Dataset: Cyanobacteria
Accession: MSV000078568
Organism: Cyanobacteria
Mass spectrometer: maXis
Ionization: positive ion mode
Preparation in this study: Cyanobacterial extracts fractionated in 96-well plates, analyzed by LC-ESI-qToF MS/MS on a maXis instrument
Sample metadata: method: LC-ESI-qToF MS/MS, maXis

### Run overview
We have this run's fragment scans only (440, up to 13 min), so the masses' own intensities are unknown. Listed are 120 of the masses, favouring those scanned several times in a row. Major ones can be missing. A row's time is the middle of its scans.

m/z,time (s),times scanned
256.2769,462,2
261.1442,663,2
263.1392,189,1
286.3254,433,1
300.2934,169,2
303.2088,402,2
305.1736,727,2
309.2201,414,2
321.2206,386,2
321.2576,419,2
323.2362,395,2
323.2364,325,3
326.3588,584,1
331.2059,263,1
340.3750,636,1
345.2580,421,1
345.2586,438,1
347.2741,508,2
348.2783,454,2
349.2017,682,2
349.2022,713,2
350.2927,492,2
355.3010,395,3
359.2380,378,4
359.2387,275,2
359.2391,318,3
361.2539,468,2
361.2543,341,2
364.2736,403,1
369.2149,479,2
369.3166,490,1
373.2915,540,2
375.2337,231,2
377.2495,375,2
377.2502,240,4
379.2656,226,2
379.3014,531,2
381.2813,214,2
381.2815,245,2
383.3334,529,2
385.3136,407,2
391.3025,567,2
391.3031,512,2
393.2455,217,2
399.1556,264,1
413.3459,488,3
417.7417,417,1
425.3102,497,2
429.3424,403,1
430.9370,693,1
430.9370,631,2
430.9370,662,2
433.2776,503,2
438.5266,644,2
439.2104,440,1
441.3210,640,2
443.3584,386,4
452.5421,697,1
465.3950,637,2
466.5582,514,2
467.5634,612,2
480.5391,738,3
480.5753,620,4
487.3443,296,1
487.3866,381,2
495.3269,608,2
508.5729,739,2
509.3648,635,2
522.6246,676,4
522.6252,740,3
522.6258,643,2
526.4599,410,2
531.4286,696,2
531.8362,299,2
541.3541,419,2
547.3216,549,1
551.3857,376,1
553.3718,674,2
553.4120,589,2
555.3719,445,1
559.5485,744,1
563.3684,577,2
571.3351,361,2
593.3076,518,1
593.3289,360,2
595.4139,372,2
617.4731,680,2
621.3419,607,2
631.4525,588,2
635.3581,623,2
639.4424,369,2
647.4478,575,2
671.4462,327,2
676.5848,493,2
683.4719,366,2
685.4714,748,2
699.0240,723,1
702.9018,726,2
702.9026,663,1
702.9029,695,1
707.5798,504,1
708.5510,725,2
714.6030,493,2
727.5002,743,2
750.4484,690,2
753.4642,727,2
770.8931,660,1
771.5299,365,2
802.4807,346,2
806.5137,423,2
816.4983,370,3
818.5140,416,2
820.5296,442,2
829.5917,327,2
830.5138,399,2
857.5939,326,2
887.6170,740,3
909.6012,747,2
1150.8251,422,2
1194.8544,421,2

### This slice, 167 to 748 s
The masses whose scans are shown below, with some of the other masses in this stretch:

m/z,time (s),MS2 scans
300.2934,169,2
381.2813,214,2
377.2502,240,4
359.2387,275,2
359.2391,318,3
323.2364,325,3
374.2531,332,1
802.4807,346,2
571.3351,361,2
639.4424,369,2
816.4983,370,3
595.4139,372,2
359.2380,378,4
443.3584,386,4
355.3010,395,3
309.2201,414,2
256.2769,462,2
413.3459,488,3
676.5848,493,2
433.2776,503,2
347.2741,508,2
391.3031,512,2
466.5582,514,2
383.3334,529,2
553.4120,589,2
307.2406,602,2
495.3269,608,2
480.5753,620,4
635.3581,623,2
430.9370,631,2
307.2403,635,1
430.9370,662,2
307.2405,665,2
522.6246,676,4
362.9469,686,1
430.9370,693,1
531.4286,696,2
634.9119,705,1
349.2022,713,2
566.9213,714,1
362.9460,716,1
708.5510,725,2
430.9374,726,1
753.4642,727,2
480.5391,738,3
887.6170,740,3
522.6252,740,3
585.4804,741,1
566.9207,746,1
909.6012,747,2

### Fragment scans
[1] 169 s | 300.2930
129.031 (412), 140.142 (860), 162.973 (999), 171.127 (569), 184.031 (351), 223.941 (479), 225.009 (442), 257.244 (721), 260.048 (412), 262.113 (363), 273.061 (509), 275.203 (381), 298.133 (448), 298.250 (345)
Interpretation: Tentative composition C18H38NO2+. A better scan would help confirm this.

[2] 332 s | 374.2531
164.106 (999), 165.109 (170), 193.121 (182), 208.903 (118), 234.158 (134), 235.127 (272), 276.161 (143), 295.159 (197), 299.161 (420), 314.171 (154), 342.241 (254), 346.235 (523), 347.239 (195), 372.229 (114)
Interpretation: Tentative composition C23H36NOS+. A better scan would help confirm this.

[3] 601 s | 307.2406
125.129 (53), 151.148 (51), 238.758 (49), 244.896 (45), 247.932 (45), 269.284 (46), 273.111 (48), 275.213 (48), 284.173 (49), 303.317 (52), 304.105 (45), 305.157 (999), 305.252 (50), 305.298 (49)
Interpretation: Tentative composition C18H36KO+. This ion alone may not settle the call.

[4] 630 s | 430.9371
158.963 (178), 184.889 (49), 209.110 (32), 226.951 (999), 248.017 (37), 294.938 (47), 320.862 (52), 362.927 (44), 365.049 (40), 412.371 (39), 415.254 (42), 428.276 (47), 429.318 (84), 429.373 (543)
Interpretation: Likely inorganic or metal-containing ion. A better scan would help confirm this.

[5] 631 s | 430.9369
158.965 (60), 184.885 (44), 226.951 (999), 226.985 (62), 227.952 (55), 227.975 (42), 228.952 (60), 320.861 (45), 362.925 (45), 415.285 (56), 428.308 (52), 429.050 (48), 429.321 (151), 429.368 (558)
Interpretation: Likely inorganic or metal-containing ion. A better scan would help confirm this.

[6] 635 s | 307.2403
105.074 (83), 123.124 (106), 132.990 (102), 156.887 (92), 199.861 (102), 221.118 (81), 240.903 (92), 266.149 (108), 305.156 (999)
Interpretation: Tentative composition C18H36KO+. This ion alone may not settle the call.

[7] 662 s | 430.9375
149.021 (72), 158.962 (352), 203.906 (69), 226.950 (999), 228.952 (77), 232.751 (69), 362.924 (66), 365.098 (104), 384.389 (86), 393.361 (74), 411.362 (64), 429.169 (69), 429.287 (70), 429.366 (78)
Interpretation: Likely inorganic or metal-containing ion. A better scan would help confirm this.

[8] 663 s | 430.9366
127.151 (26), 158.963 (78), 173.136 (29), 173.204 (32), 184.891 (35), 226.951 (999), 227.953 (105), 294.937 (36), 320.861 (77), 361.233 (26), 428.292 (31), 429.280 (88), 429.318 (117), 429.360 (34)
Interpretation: Likely inorganic or metal-containing ion.

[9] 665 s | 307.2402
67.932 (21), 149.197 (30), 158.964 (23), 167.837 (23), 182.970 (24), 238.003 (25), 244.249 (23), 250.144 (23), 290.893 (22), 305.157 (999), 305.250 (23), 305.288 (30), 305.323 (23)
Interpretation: Tentative composition C18H36KO+. This ion alone may not settle the call.

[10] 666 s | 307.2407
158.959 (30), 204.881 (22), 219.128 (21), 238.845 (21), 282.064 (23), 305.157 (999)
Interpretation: Tentative composition C18H36KO+. This ion alone may not settle the call.

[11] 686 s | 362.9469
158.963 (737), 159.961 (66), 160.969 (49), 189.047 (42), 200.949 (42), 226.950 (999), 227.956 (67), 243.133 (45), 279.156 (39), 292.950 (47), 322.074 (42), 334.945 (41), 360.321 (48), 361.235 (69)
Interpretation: Likely inorganic or metal-containing ion.

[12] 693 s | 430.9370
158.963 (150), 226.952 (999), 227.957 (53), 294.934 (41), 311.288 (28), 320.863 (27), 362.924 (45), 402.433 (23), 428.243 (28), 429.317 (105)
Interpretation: Likely inorganic or metal-containing ion.

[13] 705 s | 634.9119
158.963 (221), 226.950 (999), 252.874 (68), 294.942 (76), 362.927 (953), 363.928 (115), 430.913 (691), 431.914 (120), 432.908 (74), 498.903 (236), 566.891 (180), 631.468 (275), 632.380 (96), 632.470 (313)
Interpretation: Likely inorganic or metal-containing ion.

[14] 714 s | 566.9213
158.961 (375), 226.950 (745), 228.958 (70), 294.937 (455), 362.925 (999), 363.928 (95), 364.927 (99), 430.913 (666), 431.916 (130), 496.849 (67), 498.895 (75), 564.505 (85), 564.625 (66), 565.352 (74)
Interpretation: Likely inorganic or metal-containing ion.

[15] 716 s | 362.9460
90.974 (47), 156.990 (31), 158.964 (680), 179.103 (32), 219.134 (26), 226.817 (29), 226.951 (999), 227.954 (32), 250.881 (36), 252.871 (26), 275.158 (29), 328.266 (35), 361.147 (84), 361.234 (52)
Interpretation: Likely inorganic or metal-containing ion.

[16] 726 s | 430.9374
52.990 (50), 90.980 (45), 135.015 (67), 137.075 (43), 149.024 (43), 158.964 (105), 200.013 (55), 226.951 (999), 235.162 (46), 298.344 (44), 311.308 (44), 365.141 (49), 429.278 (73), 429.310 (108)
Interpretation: Likely inorganic or metal-containing ion.

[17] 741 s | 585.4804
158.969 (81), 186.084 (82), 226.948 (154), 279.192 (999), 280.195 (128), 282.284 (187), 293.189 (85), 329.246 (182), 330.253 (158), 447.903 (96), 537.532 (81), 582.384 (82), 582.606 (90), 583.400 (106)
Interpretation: Tentative composition C28H65N4O8+. This ion alone may not settle the call.

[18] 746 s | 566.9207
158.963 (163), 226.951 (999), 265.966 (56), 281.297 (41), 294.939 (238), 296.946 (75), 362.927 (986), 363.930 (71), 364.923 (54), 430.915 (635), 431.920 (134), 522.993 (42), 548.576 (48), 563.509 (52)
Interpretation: Likely inorganic or metal-containing ion.

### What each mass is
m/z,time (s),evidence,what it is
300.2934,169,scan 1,tentatively C18H38NO2+
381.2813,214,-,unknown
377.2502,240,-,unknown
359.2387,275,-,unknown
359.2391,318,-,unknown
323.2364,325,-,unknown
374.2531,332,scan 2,tentatively C23H36NOS+
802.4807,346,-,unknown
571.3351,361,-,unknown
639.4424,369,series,"probably a PEG-type polymer or detergent, in a series 44.026 Da apart in neutral mass"
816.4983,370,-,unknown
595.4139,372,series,"probably a PEG-type polymer or detergent, in a series 44.026 Da apart in neutral mass"
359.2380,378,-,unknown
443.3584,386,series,"probably a PEG-type polymer or detergent, in a series 44.026 Da apart in neutral mass"
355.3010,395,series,"probably a PEG-type polymer or detergent, in a series 44.026 Da apart in neutral mass"
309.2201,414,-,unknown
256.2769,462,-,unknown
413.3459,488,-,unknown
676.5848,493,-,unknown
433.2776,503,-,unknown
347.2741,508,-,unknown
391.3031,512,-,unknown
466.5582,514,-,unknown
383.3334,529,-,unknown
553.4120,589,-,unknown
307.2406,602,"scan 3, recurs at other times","tentatively C18H36KO+ (perhaps background, or a peak's tail)"
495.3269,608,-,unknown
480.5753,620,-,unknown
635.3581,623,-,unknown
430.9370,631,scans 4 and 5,probably an inorganic or metal-containing ion
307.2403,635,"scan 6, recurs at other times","tentatively C18H36KO+ (perhaps background, or a peak's tail)"
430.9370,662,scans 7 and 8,probably an inorganic or metal-containing ion
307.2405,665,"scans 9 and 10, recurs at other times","tentatively C18H36KO+ (perhaps background, or a peak's tail)"
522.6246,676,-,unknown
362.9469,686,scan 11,probably an inorganic or metal-containing ion
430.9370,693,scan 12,probably an inorganic or metal-containing ion
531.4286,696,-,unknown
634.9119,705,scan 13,probably an inorganic or metal-containing ion
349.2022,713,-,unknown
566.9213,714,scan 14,probably an inorganic or metal-containing ion
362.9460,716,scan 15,probably an inorganic or metal-containing ion
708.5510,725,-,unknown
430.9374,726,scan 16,probably an inorganic or metal-containing ion
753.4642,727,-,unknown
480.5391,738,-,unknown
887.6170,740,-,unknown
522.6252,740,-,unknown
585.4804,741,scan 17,tentatively C28H65N4O8+
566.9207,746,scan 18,probably an inorganic or metal-containing ion
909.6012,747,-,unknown